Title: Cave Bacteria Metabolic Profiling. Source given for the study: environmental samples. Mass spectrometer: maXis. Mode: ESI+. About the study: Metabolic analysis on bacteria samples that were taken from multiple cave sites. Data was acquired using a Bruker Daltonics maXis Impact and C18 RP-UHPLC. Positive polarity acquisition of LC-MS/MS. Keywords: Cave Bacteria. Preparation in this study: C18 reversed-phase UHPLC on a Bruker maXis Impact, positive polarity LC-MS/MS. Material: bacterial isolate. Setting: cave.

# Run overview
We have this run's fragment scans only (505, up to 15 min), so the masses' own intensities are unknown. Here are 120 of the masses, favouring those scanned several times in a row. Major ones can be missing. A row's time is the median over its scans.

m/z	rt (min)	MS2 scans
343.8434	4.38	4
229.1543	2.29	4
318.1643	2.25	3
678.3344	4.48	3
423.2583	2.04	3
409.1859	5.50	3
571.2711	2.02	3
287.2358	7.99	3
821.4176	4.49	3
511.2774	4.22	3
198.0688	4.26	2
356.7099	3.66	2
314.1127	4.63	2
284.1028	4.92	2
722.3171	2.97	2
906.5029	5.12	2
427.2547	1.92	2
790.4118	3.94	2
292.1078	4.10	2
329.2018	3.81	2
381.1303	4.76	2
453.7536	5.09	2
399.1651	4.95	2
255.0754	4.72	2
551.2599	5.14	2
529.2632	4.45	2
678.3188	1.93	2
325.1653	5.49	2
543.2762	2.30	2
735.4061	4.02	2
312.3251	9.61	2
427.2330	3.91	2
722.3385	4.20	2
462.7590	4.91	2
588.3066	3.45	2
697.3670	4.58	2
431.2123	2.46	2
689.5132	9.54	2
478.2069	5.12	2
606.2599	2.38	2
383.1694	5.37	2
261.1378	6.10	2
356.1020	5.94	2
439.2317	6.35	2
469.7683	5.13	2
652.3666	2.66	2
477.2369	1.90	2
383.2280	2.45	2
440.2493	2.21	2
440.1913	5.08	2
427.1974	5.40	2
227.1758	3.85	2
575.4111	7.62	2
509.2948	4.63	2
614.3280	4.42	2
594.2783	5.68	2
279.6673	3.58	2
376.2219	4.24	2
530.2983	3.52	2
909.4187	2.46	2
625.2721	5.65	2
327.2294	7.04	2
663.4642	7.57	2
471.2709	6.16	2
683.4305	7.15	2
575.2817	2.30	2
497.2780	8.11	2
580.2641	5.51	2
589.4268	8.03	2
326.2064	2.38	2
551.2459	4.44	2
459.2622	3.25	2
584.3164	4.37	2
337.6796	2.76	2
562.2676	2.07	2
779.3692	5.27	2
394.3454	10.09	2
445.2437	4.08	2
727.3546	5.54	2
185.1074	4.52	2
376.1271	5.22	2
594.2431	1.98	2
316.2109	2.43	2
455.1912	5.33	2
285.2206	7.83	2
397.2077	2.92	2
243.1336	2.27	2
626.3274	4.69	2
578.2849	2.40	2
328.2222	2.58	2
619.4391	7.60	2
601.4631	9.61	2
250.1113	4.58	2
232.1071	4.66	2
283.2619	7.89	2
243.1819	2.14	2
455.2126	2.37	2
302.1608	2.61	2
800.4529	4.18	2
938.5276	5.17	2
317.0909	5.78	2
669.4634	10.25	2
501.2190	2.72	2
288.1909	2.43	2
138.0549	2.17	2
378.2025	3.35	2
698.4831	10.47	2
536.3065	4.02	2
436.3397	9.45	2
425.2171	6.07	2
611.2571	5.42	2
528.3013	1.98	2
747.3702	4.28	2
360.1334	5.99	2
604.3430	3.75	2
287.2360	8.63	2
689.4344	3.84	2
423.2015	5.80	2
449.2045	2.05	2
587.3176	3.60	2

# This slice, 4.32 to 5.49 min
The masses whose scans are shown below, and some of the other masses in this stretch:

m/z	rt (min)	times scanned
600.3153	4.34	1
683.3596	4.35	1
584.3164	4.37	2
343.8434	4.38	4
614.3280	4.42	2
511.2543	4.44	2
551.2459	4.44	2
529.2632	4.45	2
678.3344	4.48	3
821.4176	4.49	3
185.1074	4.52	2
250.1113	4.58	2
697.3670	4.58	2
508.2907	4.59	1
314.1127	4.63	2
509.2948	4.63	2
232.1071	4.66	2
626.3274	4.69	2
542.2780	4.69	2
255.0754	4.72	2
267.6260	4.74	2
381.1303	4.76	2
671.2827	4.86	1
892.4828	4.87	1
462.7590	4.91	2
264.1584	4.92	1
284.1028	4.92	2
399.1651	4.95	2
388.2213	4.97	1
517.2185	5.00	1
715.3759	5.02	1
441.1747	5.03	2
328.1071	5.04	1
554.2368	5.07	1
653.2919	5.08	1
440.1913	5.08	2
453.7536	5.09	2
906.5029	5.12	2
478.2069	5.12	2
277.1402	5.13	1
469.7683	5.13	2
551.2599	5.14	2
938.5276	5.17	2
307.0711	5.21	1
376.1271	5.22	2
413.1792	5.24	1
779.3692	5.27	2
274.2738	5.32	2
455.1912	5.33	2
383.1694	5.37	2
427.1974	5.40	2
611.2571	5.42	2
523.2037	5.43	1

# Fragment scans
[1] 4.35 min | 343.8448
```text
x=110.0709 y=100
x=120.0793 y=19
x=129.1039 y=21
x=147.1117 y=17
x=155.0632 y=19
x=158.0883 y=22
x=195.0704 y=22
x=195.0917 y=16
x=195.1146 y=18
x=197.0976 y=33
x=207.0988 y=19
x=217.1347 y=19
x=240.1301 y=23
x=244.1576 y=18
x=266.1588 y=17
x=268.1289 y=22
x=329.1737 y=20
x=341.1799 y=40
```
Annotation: Low-mass fragments fit 129.1039 C6H13N2O+. No confident formula. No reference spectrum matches.

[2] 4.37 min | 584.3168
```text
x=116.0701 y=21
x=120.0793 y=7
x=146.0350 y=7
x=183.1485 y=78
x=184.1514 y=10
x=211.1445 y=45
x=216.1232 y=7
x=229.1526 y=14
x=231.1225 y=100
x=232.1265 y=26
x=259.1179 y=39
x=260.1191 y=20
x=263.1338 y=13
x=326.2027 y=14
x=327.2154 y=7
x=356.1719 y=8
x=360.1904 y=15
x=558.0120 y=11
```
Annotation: Low-mass fragments fit 116.0701 C5H10NO2+. No confident formula. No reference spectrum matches.

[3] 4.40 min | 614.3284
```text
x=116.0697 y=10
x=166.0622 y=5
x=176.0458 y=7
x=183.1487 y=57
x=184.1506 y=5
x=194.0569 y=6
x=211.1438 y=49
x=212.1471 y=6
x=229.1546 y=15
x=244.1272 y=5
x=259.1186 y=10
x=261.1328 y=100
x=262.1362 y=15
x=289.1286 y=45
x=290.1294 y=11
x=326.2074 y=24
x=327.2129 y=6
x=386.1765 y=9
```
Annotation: Best ion formula, uncertain: C30H44N7O7+.
Peaks: m/z 386.1765 C14H24N7O6+ | m/z 229.1546 C11H21N2O3+ | m/z 211.1438 C11H19N2O2+ | m/z 194.0569 C8H8N3O3+ | m/z 183.1487 C10H19N2O+ | m/z 176.0458 C8H6N3O2+ | m/z 166.0622 C7H8N3O2+

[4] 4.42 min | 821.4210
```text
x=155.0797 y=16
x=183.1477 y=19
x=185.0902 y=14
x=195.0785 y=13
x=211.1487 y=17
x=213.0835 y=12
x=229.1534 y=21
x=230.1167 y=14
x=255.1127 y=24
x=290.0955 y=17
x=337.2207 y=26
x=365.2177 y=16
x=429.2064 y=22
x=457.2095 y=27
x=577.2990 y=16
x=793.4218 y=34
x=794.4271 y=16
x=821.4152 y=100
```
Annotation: Likely formula C41H56N8O10 ([M+H]+, ion C41H57N8O10+).
Peaks: m/z 821.4152 precursor | m/z 793.4218 C40H57N8O9+ (loss of CO) | m/z 211.1487 C16H19+

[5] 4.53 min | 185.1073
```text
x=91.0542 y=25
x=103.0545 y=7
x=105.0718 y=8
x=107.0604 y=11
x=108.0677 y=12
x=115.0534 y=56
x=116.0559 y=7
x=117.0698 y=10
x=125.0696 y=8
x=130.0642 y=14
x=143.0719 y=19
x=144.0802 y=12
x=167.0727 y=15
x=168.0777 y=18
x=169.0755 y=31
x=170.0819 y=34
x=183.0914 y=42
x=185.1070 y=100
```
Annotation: Likely formula C12H12N2 ([M+H]+, ion C12H13N2+).
Peaks: m/z 185.1070 precursor | m/z 169.0755 C11H9N2+ (loss of CH4) | m/z 144.0802 C10H10N+ (loss of C2H3N) | m/z 130.0642 C9H8N+ (loss of C3H5N) | m/z 117.0698 C9H9+ (loss of C3H4N2) | m/z 115.0534 C9H7+ (loss of C3H6N2) | m/z 107.0604 C6H7N2+ (loss of C6H6) | m/z 105.0718 C8H9+ (loss of C4H4N2) | m/z 103.0545 C8H7+ (loss of C4H6N2) | m/z 91.0542 C7H7+ (loss of C5H6N2)
Candidates for C12H12N2 [M+H]+, with the chance of each: 2-benzyl-5-methylpyrazine, Cc1cnc(Cc2ccccc2)cn1 20% | 2-benzyl-3-methylpyrazine, Cc1nccnc1Cc1ccccc1 16% | 2-benzyl-6-methylpyrazine, Cc1cncc(Cc2ccccc2)n1 3% | none of these 61%

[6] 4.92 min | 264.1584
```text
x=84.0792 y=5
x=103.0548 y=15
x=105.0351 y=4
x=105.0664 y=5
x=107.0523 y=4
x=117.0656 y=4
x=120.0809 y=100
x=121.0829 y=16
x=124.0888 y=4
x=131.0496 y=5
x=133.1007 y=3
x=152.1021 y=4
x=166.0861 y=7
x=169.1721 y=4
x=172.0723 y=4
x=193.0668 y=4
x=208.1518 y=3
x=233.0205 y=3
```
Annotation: Likely formula C15H21NO3 ([M+H]+, ion C15H22NO3+). Class: Carboxylic acids and derivatives.
Peaks: m/z 166.0861 C9H12NO2+ (loss of C6H10O) | m/z 131.0496 C9H7O+ | m/z 120.0809 C8H10N+ | m/z 105.0351 C7H5O+ | m/z 103.0548 C8H7+ | m/z 84.0792 C5H10N+
Candidates for C15H21NO3 [M+H]+, with the chance of each: Phe-C6:0, CCCCCC(=O)NC(Cc1ccccc1)C(=O)O 21% | 2-(4-methylpentanoylamino)-3-phenylpropanoic acid, CC(C)CCC(=O)NC(Cc1ccccc1)C(=O)O 18% | none of these 61%

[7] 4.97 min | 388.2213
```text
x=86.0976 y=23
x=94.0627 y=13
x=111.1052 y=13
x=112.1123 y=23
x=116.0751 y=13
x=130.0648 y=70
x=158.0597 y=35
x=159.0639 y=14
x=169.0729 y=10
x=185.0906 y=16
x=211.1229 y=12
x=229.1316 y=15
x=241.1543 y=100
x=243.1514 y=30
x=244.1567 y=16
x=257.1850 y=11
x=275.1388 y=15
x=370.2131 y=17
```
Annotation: Best ion formula, uncertain: C21H30N3O4+. This scan alone may not settle the call.
Peaks: m/z 370.2131 C21H28N3O3+ (loss of H2O) | m/z 275.1388 C15H19N2O3+ | m/z 257.1850 C13H25N2O3+ | m/z 243.1514 C15H19N2O+ | m/z 241.1543 C12H21N2O3+ | m/z 211.1229 C14H15N2+ | m/z 185.0906 C8H13N2O3+ | m/z 158.0597 C10H8NO+ | m/z 130.0648 C9H8N+ | m/z 112.1123 C7H14N+ | m/z 86.0976 C5H12N+

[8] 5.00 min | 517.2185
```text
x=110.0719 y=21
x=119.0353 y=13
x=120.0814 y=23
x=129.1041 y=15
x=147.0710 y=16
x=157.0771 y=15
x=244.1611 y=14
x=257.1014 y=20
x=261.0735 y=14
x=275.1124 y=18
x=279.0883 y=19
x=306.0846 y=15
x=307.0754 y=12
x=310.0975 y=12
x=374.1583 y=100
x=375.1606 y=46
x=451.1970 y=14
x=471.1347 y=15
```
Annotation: Low-mass fragments fit 129.1041 C6H13N2O+. No confident formula. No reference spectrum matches.

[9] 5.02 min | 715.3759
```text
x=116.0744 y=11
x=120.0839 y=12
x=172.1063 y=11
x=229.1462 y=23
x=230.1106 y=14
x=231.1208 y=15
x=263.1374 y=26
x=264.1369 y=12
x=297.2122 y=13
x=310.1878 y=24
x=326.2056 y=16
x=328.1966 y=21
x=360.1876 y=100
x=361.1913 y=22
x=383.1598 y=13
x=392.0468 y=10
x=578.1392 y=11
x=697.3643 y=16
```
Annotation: Precursor loses H2O to 697.3643. No confident formula. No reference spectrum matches.

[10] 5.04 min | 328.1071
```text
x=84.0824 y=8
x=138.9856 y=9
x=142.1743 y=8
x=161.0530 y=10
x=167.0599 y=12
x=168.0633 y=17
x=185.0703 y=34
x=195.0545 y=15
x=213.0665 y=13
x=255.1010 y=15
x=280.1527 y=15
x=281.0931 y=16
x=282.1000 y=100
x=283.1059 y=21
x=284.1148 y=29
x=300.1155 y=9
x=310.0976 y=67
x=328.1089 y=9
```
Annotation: Likely formula C20H13N3O2 ([M+H]+, ion C20H14N3O2+).
Peaks: m/z 328.1089 precursor | m/z 310.0976 C20H12N3O+ (loss of H2O) | m/z 300.1155 C19H14N3O+ (loss of CO) | m/z 282.1000 C19H12N3+ (loss of CH2O2) | m/z 213.0665 C12H9N2O2+ | m/z 195.0545 C12H7N2O+ | m/z 185.0703 C11H9N2O+ | m/z 167.0599 C11H7N2+
Candidates for C20H13N3O2 [M+H]+, with the chance of each: Bisindolylmaleimide, O=C1N=C(O)C(c2c[nH]c3ccccc23)=C1c1c[nH]c2ccccc12 46% | 1-(1H-indol-3-yl)-9H-pyrido[3,4-b]indole-3-carboxylic acid, O=C(O)c1cc2c([nH]c3ccccc32)c(-c2c[nH]c3ccccc23)n1 3% | none of these 51%

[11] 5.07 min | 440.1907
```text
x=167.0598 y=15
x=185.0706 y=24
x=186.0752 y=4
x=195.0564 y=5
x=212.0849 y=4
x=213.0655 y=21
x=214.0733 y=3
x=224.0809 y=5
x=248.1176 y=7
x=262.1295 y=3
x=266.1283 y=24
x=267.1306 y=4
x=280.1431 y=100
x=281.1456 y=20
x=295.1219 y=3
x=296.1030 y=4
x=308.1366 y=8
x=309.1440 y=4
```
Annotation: Likely formula C22H25N5O5 ([M+H]+, ion C22H26N5O5+).
Peaks: m/z 266.1283 C16H16N3O+ | m/z 248.1176 C16H14N3+ | m/z 224.0809 C13H10N3O+ | m/z 213.0655 C12H9N2O2+ | m/z 195.0564 C12H7N2O+ | m/z 185.0706 C11H9N2O+ | m/z 167.0598 C11H7N2+
Candidates for C22H25N5O5 [M+H]+, with the chance of each: CC(C)CC(NC(=O)c1cc2c(cn1)[nH]c1ccccc12)C(=O)NC(CC(N)=O)C(=O)O (in silico) 18% | none of these 82%

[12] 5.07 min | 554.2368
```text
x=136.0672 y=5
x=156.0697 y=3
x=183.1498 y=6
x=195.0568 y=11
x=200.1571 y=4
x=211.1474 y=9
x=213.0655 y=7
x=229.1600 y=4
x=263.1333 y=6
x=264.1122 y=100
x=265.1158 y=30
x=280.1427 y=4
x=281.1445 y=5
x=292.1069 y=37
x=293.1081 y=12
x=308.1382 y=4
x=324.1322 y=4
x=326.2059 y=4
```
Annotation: Best ion formula, uncertain: C31H32N5O5+.
Peaks: m/z 263.1333 C9H19N4O5+ | m/z 229.1600 C16H21O+ | m/z 213.0655 C12H9N2O2+ | m/z 211.1474 C16H19+ | m/z 195.0568 C12H7N2O+ | m/z 183.1498 C10H19N2O+

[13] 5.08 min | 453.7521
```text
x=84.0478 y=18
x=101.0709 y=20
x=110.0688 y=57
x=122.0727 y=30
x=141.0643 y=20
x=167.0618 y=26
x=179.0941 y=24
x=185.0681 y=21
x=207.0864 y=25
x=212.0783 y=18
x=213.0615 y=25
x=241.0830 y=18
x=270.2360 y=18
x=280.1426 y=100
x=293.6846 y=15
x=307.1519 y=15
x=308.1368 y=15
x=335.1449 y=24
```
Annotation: Low-mass fragments fit 101.0709 C4H9N2O+. No confident formula. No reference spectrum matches.

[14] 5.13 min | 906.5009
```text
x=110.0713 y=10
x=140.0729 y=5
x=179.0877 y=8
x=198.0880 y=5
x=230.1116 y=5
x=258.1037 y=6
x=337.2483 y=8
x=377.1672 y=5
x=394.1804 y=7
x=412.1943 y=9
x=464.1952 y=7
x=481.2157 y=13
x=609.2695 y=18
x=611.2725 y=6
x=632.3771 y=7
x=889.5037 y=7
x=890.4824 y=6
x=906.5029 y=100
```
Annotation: Best ion formula, uncertain: C41H68N11O12+.
Peaks: m/z 906.5029 precursor | m/z 890.4824 C40H64N11O12+ (loss of CH4) | m/z 198.0880 C8H12N3O3+ | m/z 110.0713 C5H8N3+
Candidates for C41H67N11O12 [M+H]+, with the chance of each: CC(C)CCCCCCCCCC(=O)NC(C(=O)NCC(=O)NC(C)C(=O)NC1COC(=O)C(CCC(N)=O)NC(=O)C(CCC(N)=O)NC(=O)C(Cc2cnc[nH]2)NC1=O)C(C)O 18% | Kurstakin 4, CC(C)CCCCCCCCCC(=O)NC(C(=O)NCC(=O)NC(C)C(=O)NC1COC(=O)C(CCC(N)=O)NC(=O)C(CCC(N)=O)NC(=O)C(Cc2ncc[nH]2)NC1=O)C(C)O 11% | none of these 71%

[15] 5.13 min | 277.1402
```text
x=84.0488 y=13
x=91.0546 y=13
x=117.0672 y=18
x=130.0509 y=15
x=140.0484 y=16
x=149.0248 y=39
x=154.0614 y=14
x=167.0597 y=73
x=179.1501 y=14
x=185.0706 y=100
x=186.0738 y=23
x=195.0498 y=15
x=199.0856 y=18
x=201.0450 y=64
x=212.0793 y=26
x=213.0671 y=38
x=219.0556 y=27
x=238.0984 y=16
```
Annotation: Best ion formula, uncertain: C14H22NaO4+. This ion alone may not settle the call. Much of the strong signal is not assigned to this ion.

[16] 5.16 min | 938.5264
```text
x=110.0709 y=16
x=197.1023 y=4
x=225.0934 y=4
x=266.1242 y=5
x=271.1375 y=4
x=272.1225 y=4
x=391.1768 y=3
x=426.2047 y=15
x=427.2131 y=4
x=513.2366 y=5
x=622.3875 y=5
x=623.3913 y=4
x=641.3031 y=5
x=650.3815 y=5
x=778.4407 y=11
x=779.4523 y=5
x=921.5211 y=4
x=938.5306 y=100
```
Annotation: Likely formula C42H71N11O13 ([M+H]+, ion C42H72N11O13+). Class: Polypeptides.
Peaks: m/z 938.5306 precursor | m/z 110.0709 C5H8N3+
Candidates for C42H71N11O13 [M+H]+, with the chance of each: CCCCCCCCCCCCCC(=O)NC(CO)C(=O)NCC(=O)NC(C)C(=O)NC(CO)C(=O)NC(Cc1cnc[nH]1)C(=O)NC(CCC(N)=O)C(=O)NC(CCC(N)=O)C(=O)OC (in silico) 10% | none of these 90%

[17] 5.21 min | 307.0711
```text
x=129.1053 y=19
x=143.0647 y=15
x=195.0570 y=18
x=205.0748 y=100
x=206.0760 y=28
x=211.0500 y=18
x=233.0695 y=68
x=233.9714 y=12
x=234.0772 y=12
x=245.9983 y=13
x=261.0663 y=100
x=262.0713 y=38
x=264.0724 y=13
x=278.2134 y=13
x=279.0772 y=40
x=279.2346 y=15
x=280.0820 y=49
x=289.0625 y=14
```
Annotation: Likely formula C17H10N2O4 ([M+H]+, ion C17H11N2O4+).
Peaks: m/z 289.0625 C17H9N2O3+ (loss of H2O) | m/z 279.0772 C16H11N2O3+ (loss of CO) | m/z 261.0663 C16H9N2O2+ (loss of CH2O2) | m/z 233.0695 C15H9N2O+ (loss of C2H2O3) | m/z 211.0500 C12H7N2O2+ (loss of C5H4O2) | m/z 205.0748 C14H9N2+ | m/z 195.0570 C12H7N2O+
Candidates for C17H10N2O4 [M+H]+, with the chance of each: 2,3-bis(furan-2-yl)quinoxaline-6-carboxylic acid, O=C(O)c1ccc2nc(-c3ccco3)c(-c3ccco3)nc2c1 18% | 2-(2-hydroxy-1H-indol-3-yl)-3-oxoindole-5-carboxylic acid, O=C(O)c1ccc2c(c1)C(=O)C(c1c(O)[nH]c3ccccc13)=N2 6% | 2-(2-hydroxy-1H-indol-3-yl)-3-oxoindole-6-carboxylic acid, O=C(O)c1ccc2c(c1)N=C(c1c(O)[nH]c3ccccc13)C2=O 5% | none of these 71%

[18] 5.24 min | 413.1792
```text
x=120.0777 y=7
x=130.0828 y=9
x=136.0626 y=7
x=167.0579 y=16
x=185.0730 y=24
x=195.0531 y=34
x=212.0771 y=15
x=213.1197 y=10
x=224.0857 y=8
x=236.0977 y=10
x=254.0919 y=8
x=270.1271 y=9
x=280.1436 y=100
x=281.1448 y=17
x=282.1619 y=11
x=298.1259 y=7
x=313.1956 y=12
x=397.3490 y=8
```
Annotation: Likely formula C21H24N4O5 ([M+H]+, ion C21H25N4O5+). This scan alone may not settle the call.
Peaks: m/z 282.1619 C17H20N3O+ | m/z 280.1436 C17H18N3O+ | m/z 254.0919 C14H12N3O2+ | m/z 213.1197 C5H17N4O5+ | m/z 185.0730 C11H9N2O+ | m/z 120.0777 C3H10N3O2+

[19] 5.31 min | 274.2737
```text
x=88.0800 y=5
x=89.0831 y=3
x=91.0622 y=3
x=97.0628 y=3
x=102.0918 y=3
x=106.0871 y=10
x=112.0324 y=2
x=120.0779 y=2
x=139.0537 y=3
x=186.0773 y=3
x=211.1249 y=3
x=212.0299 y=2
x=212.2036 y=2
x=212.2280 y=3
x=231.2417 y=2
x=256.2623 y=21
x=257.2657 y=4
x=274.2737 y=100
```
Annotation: Best ion formula, uncertain: C16H36NO2+.

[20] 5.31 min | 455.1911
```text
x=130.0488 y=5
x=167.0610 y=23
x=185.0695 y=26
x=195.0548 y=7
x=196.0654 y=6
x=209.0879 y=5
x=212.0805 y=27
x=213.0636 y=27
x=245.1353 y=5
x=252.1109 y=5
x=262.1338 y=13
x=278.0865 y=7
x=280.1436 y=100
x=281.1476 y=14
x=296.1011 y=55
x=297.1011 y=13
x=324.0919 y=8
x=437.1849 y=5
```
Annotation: Best ion formula, uncertain: C23H27N4O6+.
Peaks: m/z 437.1849 C23H25N4O5+ (loss of H2O) | m/z 296.1011 C16H14N3O3+ | m/z 280.1436 C17H18N3O+ | m/z 262.1338 C17H16N3+ | m/z 245.1353 C19H17+ | m/z 212.0805 C12H10N3O+ | m/z 209.0879 C5H13N4O5+ | m/z 195.0548 C12H7N2O+ | m/z 185.0695 C11H9N2O+ | m/z 167.0610 C11H7N2+

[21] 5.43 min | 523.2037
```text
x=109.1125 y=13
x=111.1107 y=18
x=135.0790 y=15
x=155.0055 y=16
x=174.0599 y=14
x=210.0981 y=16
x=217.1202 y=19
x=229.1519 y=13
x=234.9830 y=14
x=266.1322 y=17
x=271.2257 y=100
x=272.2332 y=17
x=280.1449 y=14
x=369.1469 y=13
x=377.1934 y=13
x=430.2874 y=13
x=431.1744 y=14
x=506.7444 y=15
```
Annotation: Candidate ion formulas, none certain: C26H32N2NaO8+, score 0.11. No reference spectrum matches.

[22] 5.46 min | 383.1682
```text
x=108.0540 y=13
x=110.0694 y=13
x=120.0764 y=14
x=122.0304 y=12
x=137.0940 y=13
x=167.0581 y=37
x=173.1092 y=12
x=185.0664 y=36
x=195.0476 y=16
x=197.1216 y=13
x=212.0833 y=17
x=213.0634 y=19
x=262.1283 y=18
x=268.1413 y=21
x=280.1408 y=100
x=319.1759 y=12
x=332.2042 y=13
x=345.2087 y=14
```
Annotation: No confident formula. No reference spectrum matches.

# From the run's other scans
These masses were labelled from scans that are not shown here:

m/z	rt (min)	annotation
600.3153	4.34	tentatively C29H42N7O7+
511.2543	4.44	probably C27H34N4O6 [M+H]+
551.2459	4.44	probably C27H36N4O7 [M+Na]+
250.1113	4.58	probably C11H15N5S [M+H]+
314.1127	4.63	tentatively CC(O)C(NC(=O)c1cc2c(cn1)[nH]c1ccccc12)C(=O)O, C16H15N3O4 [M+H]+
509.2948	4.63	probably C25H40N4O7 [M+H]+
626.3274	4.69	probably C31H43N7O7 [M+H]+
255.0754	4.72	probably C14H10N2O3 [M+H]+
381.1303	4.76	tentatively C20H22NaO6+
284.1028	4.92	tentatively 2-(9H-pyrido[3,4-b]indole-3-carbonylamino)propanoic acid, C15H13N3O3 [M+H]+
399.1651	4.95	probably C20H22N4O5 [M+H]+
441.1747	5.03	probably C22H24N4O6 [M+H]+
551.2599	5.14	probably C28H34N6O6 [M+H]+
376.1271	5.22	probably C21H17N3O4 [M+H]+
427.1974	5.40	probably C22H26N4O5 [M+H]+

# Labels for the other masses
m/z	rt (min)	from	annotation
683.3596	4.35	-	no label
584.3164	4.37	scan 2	no label
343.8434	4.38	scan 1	no label
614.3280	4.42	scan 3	tentatively C30H44N7O7+
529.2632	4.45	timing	probably [M+H]+ of the molecule that gives 551.2459 (C27H36N4O7)
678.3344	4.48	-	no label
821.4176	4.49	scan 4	probably C41H56N8O10 [M+H]+
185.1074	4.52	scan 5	probably C12H12N2 [M+H]+
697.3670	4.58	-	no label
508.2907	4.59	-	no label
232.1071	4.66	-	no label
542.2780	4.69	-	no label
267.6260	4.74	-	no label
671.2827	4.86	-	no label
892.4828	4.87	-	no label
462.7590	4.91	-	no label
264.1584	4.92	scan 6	probably C15H21NO3 [M+H]+
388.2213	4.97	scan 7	tentatively C21H30N3O4+
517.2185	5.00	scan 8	no label
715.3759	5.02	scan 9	no label
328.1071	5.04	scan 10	probably C20H13N3O2 [M+H]+
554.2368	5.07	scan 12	tentatively C31H32N5O5+
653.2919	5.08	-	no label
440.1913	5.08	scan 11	probably C22H25N5O5 [M+H]+
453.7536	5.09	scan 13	no label
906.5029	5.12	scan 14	tentatively C41H68N11O12+
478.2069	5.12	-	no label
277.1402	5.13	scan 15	tentatively C14H22NaO4+ (the spectrum may be mixed)
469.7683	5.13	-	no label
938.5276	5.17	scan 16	probably C42H71N11O13 [M+H]+
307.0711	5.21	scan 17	probably C17H10N2O4 [M+H]+
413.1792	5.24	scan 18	probably C21H24N4O5 [M+H]+
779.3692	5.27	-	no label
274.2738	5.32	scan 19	tentatively C16H36NO2+
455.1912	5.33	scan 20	tentatively C23H27N4O6+
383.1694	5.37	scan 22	no label
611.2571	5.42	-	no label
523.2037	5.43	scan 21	no label

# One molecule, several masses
- At 4.44 min, 2 masses probably come from one molecule, C27H36N4O7: 551.2459 [M+Na]+ and 529.2632 [M+H]+.